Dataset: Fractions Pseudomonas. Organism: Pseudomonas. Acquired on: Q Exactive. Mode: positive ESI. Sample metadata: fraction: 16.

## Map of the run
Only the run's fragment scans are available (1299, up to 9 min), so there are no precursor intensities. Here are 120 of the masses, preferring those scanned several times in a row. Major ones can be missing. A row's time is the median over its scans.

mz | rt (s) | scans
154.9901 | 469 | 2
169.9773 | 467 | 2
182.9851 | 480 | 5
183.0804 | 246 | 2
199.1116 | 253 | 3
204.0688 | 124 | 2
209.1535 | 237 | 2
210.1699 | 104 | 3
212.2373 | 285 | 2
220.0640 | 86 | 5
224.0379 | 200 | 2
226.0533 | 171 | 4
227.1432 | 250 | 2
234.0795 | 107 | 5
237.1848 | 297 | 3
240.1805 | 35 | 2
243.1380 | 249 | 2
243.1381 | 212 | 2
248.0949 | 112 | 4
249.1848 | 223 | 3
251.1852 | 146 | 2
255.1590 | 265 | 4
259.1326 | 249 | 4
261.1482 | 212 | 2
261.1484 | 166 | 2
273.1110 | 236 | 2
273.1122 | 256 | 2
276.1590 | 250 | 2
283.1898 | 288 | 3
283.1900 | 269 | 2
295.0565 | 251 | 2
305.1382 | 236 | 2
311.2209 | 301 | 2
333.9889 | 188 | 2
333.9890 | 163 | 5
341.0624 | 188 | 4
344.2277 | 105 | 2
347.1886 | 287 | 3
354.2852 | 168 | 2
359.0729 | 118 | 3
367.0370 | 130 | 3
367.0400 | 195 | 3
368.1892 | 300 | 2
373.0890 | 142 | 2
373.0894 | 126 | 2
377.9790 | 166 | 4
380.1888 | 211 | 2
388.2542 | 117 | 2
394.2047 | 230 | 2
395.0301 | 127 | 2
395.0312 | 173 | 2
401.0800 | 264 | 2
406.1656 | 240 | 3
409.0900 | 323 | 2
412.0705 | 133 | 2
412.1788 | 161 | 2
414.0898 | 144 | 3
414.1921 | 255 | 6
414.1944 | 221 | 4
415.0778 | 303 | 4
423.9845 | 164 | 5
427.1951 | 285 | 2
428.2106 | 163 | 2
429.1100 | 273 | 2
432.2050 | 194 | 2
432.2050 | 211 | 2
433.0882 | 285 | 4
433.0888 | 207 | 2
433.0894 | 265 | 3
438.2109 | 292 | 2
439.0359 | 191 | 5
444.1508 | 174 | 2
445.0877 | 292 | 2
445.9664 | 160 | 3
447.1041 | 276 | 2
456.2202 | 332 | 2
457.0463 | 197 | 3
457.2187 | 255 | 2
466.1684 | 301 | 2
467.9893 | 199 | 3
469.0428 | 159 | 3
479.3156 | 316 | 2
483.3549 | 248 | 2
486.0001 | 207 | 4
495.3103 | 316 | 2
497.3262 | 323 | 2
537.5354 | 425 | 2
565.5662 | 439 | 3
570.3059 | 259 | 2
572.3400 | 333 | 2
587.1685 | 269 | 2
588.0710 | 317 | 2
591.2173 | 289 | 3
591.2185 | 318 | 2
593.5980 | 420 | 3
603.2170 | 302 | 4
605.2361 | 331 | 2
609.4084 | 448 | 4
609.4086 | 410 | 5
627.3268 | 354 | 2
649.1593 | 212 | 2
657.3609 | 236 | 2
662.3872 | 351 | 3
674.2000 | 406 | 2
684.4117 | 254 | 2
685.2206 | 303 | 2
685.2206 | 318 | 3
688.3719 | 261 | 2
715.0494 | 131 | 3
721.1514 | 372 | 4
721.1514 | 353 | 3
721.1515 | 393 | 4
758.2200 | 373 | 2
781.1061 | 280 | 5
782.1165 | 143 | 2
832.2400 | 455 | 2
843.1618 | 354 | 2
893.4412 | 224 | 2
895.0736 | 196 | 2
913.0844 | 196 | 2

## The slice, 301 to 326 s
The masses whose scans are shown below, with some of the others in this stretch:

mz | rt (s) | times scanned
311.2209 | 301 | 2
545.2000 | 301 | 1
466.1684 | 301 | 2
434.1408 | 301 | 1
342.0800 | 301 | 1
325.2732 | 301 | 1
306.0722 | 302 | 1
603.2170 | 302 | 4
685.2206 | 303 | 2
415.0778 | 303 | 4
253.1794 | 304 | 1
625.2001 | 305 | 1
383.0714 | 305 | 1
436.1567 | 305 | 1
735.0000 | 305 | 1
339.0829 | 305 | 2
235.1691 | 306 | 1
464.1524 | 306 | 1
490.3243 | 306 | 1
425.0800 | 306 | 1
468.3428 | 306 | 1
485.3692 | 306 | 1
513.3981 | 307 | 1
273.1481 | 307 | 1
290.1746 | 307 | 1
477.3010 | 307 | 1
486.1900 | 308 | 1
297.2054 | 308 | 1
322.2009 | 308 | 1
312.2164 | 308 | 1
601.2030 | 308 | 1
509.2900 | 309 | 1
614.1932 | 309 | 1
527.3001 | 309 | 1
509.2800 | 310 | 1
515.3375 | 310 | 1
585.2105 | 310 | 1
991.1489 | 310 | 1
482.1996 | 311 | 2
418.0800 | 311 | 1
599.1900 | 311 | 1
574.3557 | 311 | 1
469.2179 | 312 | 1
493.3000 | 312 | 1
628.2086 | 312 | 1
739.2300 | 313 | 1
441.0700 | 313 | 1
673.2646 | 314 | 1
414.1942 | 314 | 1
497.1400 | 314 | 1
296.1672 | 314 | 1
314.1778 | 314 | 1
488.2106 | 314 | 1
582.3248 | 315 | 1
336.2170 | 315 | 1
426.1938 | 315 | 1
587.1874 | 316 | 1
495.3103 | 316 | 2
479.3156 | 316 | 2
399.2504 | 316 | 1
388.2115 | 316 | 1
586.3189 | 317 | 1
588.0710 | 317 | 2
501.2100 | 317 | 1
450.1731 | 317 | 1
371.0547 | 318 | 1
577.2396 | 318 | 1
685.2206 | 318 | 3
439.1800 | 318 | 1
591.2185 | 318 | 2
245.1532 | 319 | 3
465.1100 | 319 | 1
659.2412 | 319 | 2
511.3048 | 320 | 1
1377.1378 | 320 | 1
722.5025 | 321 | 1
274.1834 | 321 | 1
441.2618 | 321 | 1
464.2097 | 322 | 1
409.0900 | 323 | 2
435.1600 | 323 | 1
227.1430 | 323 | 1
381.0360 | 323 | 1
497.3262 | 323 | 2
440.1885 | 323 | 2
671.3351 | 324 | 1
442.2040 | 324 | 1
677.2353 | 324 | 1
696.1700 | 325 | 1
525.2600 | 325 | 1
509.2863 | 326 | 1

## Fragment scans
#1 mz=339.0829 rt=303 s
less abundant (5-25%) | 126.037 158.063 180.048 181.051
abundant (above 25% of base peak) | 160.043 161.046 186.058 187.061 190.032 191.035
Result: Ion C15H19N2O3S2+, likely [M+H]+ of C15H18N2O3S2; structure open. Likely class: Carboxylic acids and derivatives.
Annotated peaks:
  126.037: C6H8NS+
  158.063: C7H12NOS+ (C8H7NO2S lost)
  160.043: C6H10NO2S+ (C9H9NOS lost)
  161.046: C7H13S2+ (C8H6N2O3 lost)
  180.048: C9H10NOS+ (C6H9NO2S lost)
  186.058: C8H12NO2S+ (C7H7NOS lost)
  187.061: C9H15S2+ (C6H4N2O3 lost)
  190.032: C10H8NOS+ (C5H11NO2S lost)
Chance of each structure for C15H18N2O3S2 [M+H]+:
  Thiazostatin B, CN1C(C2CSC(c3ccccc3O)=N2)SCC1(C)C(=O)O 0.10
  Pyochelin Methyl Ester, COC(=O)C1CSC(C2CSC(c3ccccc3O)=N2)N1C 0.10
  other 0.80

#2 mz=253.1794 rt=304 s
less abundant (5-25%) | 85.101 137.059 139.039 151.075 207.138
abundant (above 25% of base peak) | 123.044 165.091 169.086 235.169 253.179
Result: The ion is C15H25O3+.
Annotated peaks:
  85.101: C6H13+ (C9H12O3 lost)
  123.044: C7H7O2+ (C8H18O lost)
  137.059: C8H9O2+ (C7H16O lost)
  139.039: C7H7O3+ (C8H18 lost)
  151.075: C9H11O2+ (C6H14O lost)
  165.091: C10H13O2+ (C5H12O lost)
  169.086: C9H13O3+ (C6H12 lost)
  207.138: C13H19O2+ (C2H6O lost)
  235.169: C15H23O2+ (H2O lost)
  253.179: precursor

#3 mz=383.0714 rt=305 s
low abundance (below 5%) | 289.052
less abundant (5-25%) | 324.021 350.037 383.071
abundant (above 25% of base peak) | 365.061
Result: Best ion formula, uncertain: C22H16NaO3S+. Another ion of the same compound would help confirm this.
Annotated peaks:
  365.061: C22H14NaO2S+ (H2O lost)
  383.071: precursor

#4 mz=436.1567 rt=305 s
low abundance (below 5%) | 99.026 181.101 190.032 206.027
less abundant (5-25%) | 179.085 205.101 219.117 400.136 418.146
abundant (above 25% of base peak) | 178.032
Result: Best ion formula, uncertain: C25H26NO4S+. A better scan would help confirm this.
Annotated peaks:
  178.032: C9H8NOS+
  179.085: C14H11+
  205.101: C16H13+
  219.117: C17H15+
  400.136: C25H22NO2S+ (2 H2O lost)
  418.146: C25H24NO3S+ (H2O lost)

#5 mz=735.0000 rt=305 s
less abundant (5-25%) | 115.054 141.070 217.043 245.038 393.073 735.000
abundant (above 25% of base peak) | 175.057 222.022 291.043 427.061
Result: By mass alone: 141.070 C11H9+, 115.054 C9H7+. No formula scored well. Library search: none.

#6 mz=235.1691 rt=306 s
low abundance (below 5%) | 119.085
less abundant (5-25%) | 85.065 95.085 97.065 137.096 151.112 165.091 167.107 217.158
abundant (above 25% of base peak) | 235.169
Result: The ion is C15H23O2+.
Annotated peaks:
  85.065: C5H9O+ (C10H14O lost)
  95.085: C7H11+ (C8H12O2 lost)
  97.065: C6H9O+ (C9H14O lost)
  119.085: C9H11+ (C6H12O2 lost)
  137.096: C9H13O+ (C6H10O lost)
  151.112: C10H15O+ (C5H8O lost)
  165.091: C10H13O2+ (C5H10 lost)
  167.107: C10H15O2+ (C5H8 lost)
  217.158: C15H21O+ (H2O lost)
  235.169: precursor

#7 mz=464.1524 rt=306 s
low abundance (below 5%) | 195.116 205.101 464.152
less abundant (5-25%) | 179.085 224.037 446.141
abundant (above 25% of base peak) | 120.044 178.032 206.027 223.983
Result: Losses from the precursor: H2O to 446.141. Candidate ion formulas, none certain: C18H30N3O7S2+ 0.38. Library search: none.

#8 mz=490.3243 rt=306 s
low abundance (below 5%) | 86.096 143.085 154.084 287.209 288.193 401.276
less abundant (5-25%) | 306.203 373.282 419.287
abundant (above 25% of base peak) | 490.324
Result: Ion C25H45N3NaO5+, likely [M+Na]+ of C25H45N3O5; structure open.
Annotated peaks:
  154.084: C6H13NNaO2+
  288.193: C16H27NNaO2+
  373.282: C21H38N2NaO2+ (C4H7NO3 lost)
  419.287: C22H40N2NaO4+ (C3H5NO lost)
  490.324: precursor

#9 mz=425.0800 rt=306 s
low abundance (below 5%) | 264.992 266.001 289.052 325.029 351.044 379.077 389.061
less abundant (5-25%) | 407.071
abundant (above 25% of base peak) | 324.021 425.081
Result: Candidate ion formulas, none certain: C18H18FN2O7S+ 0.14. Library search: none.

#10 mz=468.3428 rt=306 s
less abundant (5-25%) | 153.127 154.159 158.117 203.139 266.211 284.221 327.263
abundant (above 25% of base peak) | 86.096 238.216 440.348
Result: Comes out with scan 8, and together they fit one molecule, C25H45N3O5, as [M+Na]+ there and [M+H]+ here. That would make the ion C25H46N3O5+.
Annotated peaks:
  153.127: C10H17O+
  154.159: C10H20N+
  158.117: C8H16NO2+
  203.139: C9H19N2O3+
  238.216: C15H28NO+
  266.211: C16H28NO2+
  284.221: C16H30NO3+ (C9H16N2O2 lost)
  327.263: C18H35N2O3+ (C7H11NO2 lost)
  440.348: C24H46N3O4+ (CO lost)

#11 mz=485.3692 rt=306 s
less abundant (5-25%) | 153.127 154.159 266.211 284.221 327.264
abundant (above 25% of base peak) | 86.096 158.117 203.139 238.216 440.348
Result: Elutes with scan 8, and together they fit one molecule, C25H45N3O5, as [M+Na]+ there and [M+NH4]+ here. That would make the ion C25H49N4O5+.
Annotated peaks:
  86.096: C5H12N+
  153.127: C10H17O+
  154.159: C10H20N+
  158.117: C8H16NO2+
  203.139: C9H19N2O3+
  238.216: C15H28NO+
  266.211: C16H28NO2+
  284.221: C16H30NO3+
  327.264: C18H35N2O3+ (C7H14N2O2 lost)
  440.348: C24H46N3O4+ (CH3NO lost)
Chance of each structure for C25H45N3O5 [M+NH4]+:
  CCCCCCCC1CC(=O)NC(CC(C)C)C(=O)NC(CC(C)C)C(=O)NC(C)C(=O)O1 (in silico) 0.13
  CCCCCCCC1CC(=O)NC(CC(C)C)C(=O)NC(C)C(=O)NC(CC(C)C)C(=O)O1 (in silico) 0.06
  other 0.81

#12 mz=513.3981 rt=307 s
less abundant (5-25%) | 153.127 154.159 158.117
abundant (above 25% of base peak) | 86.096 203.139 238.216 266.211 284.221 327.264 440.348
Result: By mass alone: 158.117 C8H16NO2+, 154.159 C10H20N+, 153.127 C10H17O+, 86.096 C5H12N+. Possible markers: 86.096 (leucine or isoleucine immonium). No formula scored well. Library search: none.

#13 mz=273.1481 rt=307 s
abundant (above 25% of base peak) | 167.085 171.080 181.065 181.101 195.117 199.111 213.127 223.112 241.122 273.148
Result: The ion is C17H21O3+.
Annotated peaks:
  167.085: C13H11+ (C4H10O3 lost)
  171.080: C12H11O+ (C5H10O2 lost)
  181.101: C14H13+ (C3H8O3 lost)
  195.117: C15H15+ (C2H6O3 lost)
  199.111: C14H15O+ (C3H6O2 lost)
  213.127: C15H17O+ (C2H4O2 lost)
  223.112: C16H15O+
  241.122: C16H17O2+ (CH4O lost)
  273.148: precursor

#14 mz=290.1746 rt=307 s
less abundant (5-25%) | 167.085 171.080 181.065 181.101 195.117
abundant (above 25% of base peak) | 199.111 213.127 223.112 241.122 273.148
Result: The ion is C17H24NO3+.
Annotated peaks:
  171.080: C12H11O+ (C5H13NO2 lost)
  181.101: C14H13+
  195.117: C15H15+
  199.111: C14H15O+ (C3H9NO2 lost)
  213.127: C15H17O+ (C2H7NO2 lost)
  223.112: C16H15O+
  241.122: C16H17O2+
  273.148: C17H21O3+ (NH3 lost)

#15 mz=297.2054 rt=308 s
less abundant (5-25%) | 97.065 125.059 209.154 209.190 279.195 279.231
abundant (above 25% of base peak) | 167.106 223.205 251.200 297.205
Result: Best ion formula, uncertain: C17H29O4+.
Annotated peaks:
  97.065: C6H9O+
  125.059: C7H9O2+ (C10H20O2 lost)
  167.106: C10H15O2+ (C7H14O2 lost)
  209.154: C13H21O2+ (C4H8O2 lost)
  209.190: C14H25O+ (C3H4O3 lost)
  223.205: C15H27O+ (C2H2O3 lost)
  251.200: C16H27O2+ (CH2O2 lost)
  279.195: C17H27O3+ (H2O lost)
  297.205: precursor

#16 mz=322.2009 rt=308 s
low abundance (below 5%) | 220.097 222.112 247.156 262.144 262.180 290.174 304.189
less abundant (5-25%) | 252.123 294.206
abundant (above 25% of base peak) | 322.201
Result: The ion is C18H28NO4+.
Annotated peaks:
  220.097: C12H14NO3+ (C6H14O lost)
  222.112: C12H16NO3+ (C6H12O lost)
  247.156: C15H21NO2+•
  252.123: C13H18NO4+ (C5H10 lost)
  262.144: C15H20NO3+ (C3H8O lost)
  262.180: C16H24NO2+ (C2H4O2 lost)
  290.174: C17H24NO3+ (CH4O lost)
  294.206: C17H28NO3+ (CO lost)
  304.189: C18H26NO3+ (H2O lost)
  322.201: precursor

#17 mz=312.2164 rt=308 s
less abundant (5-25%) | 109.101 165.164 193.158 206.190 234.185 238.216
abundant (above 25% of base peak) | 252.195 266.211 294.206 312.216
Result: Ion C17H30NO4+, likely [M+H]+ of C17H29NO4; structure open.
Annotated peaks:
  109.101: C8H13+
  165.164: C12H21+ (C5H9NO4 lost)
  193.158: C13H21O+ (C4H9NO3 lost)
  206.190: C14H24N+ (C3H6O4 lost)
  234.185: C15H24NO+ (C2H6O3 lost)
  238.216: C15H28NO+ (C2H2O3 lost)
  252.195: C15H26NO2+ (C2H4O2 lost)
  266.211: C16H28NO2+ (CH2O2 lost)
  294.206: C17H28NO3+ (H2O lost)
  312.216: precursor
Chance of each structure for C17H29NO4 [M+H]+:
  CCCCCCC(C)(O)C(=O)C1=CC(OC)(C(C)C)N=C1O 0.31
  other 0.69

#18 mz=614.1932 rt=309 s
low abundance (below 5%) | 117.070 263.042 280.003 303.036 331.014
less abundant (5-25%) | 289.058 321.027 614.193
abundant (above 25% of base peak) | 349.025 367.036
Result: No formula scored well. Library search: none.

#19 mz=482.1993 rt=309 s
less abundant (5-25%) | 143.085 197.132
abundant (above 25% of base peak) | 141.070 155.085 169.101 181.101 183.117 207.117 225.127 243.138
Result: Ion C27H32NO5S+, likely [M+H]+ of C27H31NO5S; structure open.
Annotated peaks:
  141.070: C11H9+
  143.085: C11H11+
  155.085: C12H11+
  169.101: C13H13+
  181.101: C14H13+
  183.117: C14H15+
  197.132: C15H17+
  207.117: C16H15+
  225.127: C16H17O+
  243.138: C16H19O2+

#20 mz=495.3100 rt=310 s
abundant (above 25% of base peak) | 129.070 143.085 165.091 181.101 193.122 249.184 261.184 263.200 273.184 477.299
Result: Best ion formula, uncertain: C31H43O5+.
Annotated peaks:
  129.070: C10H9+
  143.085: C11H11+
  165.091: C10H13O2+
  181.101: C14H13+
  193.122: C12H17O2+
  249.184: C16H25O2+
  261.184: C17H25O2+
  263.200: C17H27O2+
  273.184: C18H25O2+
  477.299: C31H41O4+ (H2O lost)

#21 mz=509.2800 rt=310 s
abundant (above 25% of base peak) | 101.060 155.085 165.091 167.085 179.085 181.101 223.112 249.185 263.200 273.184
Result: Candidate ion formulas, none certain: C33H37N2O3+ 0.77. The first would be C33H36N2O3 as [M+H]+. Assuming C33H37N2O3+: assigned ions: 273.184 C18H25O2+, 263.200 C17H27O2+, 249.185 C16H25O2+, 223.112 C16H15O+, 181.101 C14H13+, 179.085 C14H11+, 167.085 C13H11+, 165.091 C10H13O2+, 155.085 C12H11+, 101.060 C5H9O2+. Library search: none.

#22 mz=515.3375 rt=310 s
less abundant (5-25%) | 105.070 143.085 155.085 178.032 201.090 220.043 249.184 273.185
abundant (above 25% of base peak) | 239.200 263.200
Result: Best ion formula, uncertain: C31H47O6+.
Annotated peaks:
  105.070: C8H9+
  143.085: C11H11+
  155.085: C12H11+
  201.090: C13H13O2+
  239.200: C15H27O2+
  249.184: C16H25O2+
  263.200: C17H27O2+
  273.185: C18H25O2+

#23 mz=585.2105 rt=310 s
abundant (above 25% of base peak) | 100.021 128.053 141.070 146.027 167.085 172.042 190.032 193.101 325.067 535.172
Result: By mass alone: 141.070 C11H9+. No formula scored well. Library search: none.

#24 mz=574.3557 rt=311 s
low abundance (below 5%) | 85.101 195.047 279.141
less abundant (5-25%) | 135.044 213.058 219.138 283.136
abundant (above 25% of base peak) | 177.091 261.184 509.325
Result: Candidate ion formulas, none certain: C33H52NO5S+ 0.24. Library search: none.

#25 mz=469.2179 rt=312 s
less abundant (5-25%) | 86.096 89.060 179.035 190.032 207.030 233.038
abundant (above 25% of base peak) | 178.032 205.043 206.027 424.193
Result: By mass alone: 89.060 C4H9O2+, 86.096 C5H12N+. Possible markers: 89.060 (polyethylene glycol unit), 86.096 (leucine or isoleucine immonium). No formula scored well. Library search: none.

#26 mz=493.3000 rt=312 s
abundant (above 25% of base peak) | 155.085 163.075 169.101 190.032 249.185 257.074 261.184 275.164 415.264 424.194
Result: By mass alone: 169.101 C13H13+, 155.085 C12H11+. No formula scored well. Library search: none.

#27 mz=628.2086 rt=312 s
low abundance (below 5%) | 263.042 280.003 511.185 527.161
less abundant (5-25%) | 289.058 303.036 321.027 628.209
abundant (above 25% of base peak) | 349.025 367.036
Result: Candidate ion formulas, none certain: C25H42NO13S2+ 0.88. Assuming C25H42NO13S2+: fragments: 367.036 C9H19O11S2+, 349.025 C9H17O10S2+, 321.027 C11H13O9S+, 303.036 C12H15O5S2+. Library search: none.

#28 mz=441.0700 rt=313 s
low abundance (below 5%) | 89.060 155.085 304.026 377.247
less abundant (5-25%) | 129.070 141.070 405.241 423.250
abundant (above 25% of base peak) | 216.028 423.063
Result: By mass alone: 141.070 C11H9+, 129.070 C10H9+. No formula scored well. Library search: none.

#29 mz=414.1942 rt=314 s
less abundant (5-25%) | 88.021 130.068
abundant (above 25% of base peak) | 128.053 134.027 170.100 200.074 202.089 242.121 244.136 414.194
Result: Ion C20H32NO6S+, likely [M+H]+ of C20H31NO6S; structure open.
Annotated peaks:
  88.021: C3H6NS+
  128.053: C6H10NS+
  130.068: C6H12NS+
  134.027: C4H8NO2S+
  170.100: C9H16NS+
  200.074: C9H14NO2S+
  202.089: C9H16NO2S+
  242.121: C12H20NO2S+ (C8H12O4 lost)
  244.136: C12H22NO2S+ (C8H10O4 lost)
  414.194: precursor

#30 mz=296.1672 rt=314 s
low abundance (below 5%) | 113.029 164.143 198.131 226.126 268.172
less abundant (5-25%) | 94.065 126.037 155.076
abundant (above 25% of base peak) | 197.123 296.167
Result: Candidate ion formulas, none certain: C16H26NO2S+ 0.57. The first would be C16H25NO2S as [M+H]+. Assuming C16H26NO2S+: assigned ions: 198.131 C11H20NS+, 126.037 C6H8NS+, 94.065 C6H8N+. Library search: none.

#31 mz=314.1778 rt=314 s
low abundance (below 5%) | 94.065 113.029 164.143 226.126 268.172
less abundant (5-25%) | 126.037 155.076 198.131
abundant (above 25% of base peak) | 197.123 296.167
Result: Losses from the precursor: H2O to 296.167. Candidate ion formulas, none certain: C16H28NO3S+ 0.89. The first would be C16H27NO3S as [M+H]+. Assuming C16H28NO3S+: assigned ions: 296.167 C16H26NO2S+, 198.131 C11H20NS+, 126.037 C6H8NS+. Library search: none.

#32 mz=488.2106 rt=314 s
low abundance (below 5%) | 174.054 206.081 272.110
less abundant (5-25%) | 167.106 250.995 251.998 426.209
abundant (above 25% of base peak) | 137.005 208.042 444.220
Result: Losses from the precursor: CO2 to 444.220. Candidate ion formulas, none certain: C26H34NO6S+ 0.73. Assuming C26H34NO6S+: assigned product ions: 444.220 C25H34NO4S+, 426.209 C25H32NO3S+, 272.110 C16H18NOS+, 208.042 C10H10NO2S+, 206.081 C11H12NO3+, 174.054 C10H8NO2+, 167.106 C10H15O2+, 137.005 C7H5OS+. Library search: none.

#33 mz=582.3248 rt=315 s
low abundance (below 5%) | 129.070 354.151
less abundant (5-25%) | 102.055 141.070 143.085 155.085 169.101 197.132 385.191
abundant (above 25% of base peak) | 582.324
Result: By mass alone: 169.101 C13H13+, 155.085 C12H11+, 143.085 C11H11+, 141.070 C11H9+, 129.070 C10H9+, 102.055 C4H8NO2+. Candidate ion formulas, none certain: C34H48NO5S+ 0.12. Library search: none.

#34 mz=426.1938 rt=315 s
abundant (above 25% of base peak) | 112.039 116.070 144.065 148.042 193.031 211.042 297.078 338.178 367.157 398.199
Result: Losses from the precursor: CO to 398.199. Candidate ion formulas, none certain: C21H32NO6S+ 0.57. Assuming C21H32NO6S+: fragments: 398.199 C20H32NO5S+, 367.157 C19H27O5S+, 338.178 C18H28NO3S+, 297.078 C14H17O5S+, 211.042 C10H11O3S+, 193.031 C10H9O2S+, 148.042 C5H10NO2S+, 144.065 C6H10NO3+, 116.070 C5H10NO2+, 112.039 C5H6NO2+. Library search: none.

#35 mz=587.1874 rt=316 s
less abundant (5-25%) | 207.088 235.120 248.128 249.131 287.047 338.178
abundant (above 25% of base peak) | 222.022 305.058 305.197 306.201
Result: Ion C29H35N2O7S2+, likely [M+H]+ of C29H34N2O7S2; structure open.
Annotated peaks:
  207.088: C11H13NO3+•
  222.022: C10H8NO3S+
  235.120: C13H17NO3+•
  248.128: C14H18NO3+
  249.131: C15H21OS+
  287.047: C14H11N2O3S+
  306.201: C19H30OS+•
  338.178: C18H28NO3S+

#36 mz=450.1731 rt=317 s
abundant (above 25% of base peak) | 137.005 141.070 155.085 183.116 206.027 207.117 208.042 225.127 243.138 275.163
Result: Best ion formula, uncertain: C26H28NO4S+.
Annotated peaks:
  137.005: C7H5OS+
  141.070: C11H9+
  155.085: C12H11+
  183.116: C14H15+
  206.027: C10H8NO2S+
  207.117: C16H15+
  208.042: C10H10NO2S+
  225.127: C16H17O+
  243.138: C16H19O2+
  275.163: C17H23O3+ (C9H5NOS lost)

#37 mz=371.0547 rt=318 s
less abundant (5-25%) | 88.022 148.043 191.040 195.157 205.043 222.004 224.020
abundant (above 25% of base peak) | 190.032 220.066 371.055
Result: Candidate ion formulas, none certain: C14H15N2O8S+ 0.45. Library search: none.

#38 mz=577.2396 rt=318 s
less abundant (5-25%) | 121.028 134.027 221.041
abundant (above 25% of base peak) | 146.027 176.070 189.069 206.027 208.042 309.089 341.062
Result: Candidate ion formulas, none certain: C29H41N2O6S2+ 0.24. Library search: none.

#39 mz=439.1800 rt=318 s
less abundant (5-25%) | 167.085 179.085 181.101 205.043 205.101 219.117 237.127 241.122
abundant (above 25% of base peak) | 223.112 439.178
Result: Candidate ion formulas, none certain: C23H27N4O3S+ 0.40; C17H28N4NaO8+ 0.10. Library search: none.

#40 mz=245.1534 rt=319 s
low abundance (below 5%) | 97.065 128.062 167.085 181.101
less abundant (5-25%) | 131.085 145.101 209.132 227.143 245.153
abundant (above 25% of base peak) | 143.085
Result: The ion is C16H21O2+.
Annotated peaks:
  131.085: C10H11+ (C6H10O2 lost)
  143.085: C11H11+ (C5H10O2 lost)
  145.101: C11H13+ (C5H8O2 lost)
  209.132: C16H17+ (2 H2O lost)
  227.143: C16H19O+ (H2O lost)
  245.153: precursor

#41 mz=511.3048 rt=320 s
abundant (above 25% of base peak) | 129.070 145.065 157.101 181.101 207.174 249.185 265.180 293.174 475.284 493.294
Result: Best ion formula, uncertain: C31H43O6+.
Annotated peaks:
  129.070: C10H9+
  145.065: C10H9O+
  157.101: C12H13+
  181.101: C14H13+
  207.174: C14H23O+
  249.185: C16H25O2+
  265.180: C16H25O3+
  293.174: C17H25O4+
  475.284: C31H39O4+ (2 H2O lost)
  493.294: C31H41O5+ (H2O lost)

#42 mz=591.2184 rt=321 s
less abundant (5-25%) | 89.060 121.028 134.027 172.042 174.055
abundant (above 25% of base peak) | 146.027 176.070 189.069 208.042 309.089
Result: By mass alone: 89.060 C4H9O2+. No formula scored well. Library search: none.

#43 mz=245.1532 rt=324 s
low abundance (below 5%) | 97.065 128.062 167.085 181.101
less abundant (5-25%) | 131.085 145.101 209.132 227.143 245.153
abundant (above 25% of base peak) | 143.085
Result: The ion is C16H21O2+.
Annotated peaks:
  131.085: C10H11+ (C6H10O2 lost)
  143.085: C11H11+ (C5H10O2 lost)
  145.101: C11H13+ (C5H8O2 lost)
  209.132: C16H17+ (2 H2O lost)
  227.143: C16H19O+ (H2O lost)
  245.153: precursor

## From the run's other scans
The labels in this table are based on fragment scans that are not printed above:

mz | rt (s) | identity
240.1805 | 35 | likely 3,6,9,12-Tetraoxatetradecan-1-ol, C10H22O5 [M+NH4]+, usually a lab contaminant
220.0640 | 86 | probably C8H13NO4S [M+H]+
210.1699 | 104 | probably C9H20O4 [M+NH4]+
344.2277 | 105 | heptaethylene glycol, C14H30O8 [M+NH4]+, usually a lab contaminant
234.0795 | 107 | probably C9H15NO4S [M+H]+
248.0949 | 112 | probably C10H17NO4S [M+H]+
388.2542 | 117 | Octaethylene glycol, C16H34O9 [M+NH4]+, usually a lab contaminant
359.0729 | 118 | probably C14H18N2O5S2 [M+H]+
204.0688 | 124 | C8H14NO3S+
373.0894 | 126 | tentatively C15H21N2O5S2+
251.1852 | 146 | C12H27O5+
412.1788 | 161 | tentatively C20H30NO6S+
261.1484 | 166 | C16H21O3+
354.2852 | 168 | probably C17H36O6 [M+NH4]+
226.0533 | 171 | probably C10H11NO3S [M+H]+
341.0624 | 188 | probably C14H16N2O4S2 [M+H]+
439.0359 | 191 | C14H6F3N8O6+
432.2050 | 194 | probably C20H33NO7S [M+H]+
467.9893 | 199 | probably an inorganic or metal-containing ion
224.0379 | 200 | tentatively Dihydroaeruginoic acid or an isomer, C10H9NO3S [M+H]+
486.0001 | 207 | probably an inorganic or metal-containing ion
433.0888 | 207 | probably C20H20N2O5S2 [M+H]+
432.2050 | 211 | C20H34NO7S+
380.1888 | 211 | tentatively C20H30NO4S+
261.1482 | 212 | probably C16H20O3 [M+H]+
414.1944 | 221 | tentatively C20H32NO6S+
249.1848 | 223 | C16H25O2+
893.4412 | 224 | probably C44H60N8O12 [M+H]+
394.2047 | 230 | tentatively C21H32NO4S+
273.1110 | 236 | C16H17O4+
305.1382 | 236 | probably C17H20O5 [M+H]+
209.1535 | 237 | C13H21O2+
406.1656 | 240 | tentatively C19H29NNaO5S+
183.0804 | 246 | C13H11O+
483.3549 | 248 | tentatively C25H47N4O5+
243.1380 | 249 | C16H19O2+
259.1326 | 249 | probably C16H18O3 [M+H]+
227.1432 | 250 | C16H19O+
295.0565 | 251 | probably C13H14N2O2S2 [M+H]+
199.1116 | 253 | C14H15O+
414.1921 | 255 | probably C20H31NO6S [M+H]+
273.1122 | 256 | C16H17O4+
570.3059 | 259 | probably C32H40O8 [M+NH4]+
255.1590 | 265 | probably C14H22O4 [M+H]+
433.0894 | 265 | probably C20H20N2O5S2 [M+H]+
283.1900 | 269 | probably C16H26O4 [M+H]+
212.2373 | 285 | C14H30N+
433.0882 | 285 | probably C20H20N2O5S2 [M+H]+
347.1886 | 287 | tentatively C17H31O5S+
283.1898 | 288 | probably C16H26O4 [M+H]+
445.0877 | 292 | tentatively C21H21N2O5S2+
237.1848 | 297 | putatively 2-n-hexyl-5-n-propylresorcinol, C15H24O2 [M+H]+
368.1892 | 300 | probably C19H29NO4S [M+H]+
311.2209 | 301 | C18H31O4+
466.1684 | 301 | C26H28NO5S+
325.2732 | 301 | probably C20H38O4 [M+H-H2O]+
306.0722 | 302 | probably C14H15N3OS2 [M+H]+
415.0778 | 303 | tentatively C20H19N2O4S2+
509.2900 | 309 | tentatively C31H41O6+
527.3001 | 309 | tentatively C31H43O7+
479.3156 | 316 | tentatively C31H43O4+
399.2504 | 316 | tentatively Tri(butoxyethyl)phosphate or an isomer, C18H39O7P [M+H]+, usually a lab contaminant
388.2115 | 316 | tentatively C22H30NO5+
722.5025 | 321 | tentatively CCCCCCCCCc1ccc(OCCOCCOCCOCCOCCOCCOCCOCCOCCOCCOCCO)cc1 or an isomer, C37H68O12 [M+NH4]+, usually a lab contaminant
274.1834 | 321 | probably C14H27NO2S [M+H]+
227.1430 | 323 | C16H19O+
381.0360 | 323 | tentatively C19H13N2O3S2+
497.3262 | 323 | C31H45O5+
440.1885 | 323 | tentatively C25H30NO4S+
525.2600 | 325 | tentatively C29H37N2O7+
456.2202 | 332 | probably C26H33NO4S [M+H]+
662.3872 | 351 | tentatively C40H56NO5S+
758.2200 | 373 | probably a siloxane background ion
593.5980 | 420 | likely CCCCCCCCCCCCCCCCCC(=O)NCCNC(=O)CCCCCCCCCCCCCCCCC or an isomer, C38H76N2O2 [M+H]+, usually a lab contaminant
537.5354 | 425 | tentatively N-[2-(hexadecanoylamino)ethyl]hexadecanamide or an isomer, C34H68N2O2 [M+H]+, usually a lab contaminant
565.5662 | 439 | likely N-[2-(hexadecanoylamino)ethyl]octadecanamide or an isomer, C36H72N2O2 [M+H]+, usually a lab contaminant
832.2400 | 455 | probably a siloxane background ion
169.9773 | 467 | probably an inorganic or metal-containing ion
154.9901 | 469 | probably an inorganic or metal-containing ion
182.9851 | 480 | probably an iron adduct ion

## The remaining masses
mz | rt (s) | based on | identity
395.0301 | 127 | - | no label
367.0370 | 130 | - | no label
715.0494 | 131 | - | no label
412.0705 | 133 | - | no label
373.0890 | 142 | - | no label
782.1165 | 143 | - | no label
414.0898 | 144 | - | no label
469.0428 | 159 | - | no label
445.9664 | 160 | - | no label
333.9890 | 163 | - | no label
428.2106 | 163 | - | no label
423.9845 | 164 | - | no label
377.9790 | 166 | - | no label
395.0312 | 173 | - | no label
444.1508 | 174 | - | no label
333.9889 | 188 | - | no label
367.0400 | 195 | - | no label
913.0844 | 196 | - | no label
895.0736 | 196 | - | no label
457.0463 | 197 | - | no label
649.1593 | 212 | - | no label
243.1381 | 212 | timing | probably [M+H-H2O]+ of the molecule that gives 261.1482 (C16H20O3)
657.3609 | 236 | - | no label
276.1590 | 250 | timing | probably [M+NH4]+ of the molecule that gives 259.1326 (C16H18O3)
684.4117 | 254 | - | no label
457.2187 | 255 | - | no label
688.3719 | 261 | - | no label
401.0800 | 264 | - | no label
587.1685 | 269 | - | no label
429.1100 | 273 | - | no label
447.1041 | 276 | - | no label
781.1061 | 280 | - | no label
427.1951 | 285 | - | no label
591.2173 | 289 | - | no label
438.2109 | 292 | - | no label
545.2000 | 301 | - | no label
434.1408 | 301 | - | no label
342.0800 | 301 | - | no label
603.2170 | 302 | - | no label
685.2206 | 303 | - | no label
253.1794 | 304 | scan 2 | C15H25O3+
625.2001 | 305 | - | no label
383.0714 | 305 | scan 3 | tentatively C22H16NaO3S+
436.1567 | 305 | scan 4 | tentatively C25H26NO4S+
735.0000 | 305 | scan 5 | no label
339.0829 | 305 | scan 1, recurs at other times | probably C15H18N2O3S2 [M+H]+ (perhaps background, or a peak's tail)
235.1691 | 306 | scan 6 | C15H23O2+
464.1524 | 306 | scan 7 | no label
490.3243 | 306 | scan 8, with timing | probably [M+Na]+ of the molecule that gives 485.3692 (C25H45N3O5)
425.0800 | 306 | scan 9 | no label
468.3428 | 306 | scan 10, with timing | probably [M+H]+ of the molecule that gives 485.3692 (C25H45N3O5)
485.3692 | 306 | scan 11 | probably C25H45N3O5 [M+NH4]+
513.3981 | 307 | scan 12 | no label
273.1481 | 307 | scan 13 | C17H21O3+
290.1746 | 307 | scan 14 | C17H24NO3+
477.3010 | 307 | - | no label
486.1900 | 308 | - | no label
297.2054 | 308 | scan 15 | tentatively C17H29O4+
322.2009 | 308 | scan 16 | C18H28NO4+
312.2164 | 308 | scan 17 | probably C17H29NO4 [M+H]+
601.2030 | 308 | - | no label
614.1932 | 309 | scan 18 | no label
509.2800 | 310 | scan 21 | no label
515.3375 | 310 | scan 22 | tentatively C31H47O6+
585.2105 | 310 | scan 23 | no label
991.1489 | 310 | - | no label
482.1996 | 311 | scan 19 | probably C27H31NO5S [M+H]+
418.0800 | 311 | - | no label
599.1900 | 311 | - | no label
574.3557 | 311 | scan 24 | no label
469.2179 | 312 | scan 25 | no label
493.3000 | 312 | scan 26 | no label
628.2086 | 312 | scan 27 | no label
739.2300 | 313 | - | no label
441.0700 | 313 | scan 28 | no label
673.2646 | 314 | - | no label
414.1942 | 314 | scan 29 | probably C20H31NO6S [M+H]+
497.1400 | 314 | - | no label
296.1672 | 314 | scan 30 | no label
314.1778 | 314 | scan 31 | no label
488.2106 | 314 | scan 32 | no label
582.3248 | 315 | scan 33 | no label
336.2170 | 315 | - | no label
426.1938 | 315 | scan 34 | no label
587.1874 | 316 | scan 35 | probably C29H34N2O7S2 [M+H]+
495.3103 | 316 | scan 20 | tentatively C31H43O5+
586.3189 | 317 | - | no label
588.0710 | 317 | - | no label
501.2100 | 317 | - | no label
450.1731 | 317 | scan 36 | tentatively C26H28NO4S+
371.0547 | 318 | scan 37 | no label
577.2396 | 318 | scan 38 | no label
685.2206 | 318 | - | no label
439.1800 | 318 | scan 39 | no label
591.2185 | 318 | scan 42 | no label
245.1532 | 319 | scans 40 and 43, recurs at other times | C16H21O2+ (perhaps background, or a peak's tail)
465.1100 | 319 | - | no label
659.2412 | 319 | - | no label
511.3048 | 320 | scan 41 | tentatively C31H43O6+
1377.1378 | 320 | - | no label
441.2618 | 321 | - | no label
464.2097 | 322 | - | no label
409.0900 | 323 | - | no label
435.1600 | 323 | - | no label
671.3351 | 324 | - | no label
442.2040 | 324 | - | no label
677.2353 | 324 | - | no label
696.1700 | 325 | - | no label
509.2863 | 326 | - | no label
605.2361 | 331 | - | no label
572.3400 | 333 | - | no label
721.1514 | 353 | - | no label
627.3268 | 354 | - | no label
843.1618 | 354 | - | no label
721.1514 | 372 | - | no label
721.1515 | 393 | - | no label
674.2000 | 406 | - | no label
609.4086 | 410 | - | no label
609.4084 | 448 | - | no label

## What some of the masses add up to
- At 212 s, 2 masses probably come from one molecule, C16H20O3: 261.1482 [M+H]+ and 243.1381 [M+H-H2O]+.
- At 249 s, 2 masses probably come from one molecule, C16H18O3: 259.1326 [M+H]+ and 276.1590 [M+NH4]+.
- At 306 s, 3 masses probably come from one molecule, C25H45N3O5: 485.3692 [M+NH4]+, 468.3428 [M+H]+ and 490.3243 [M+Na]+.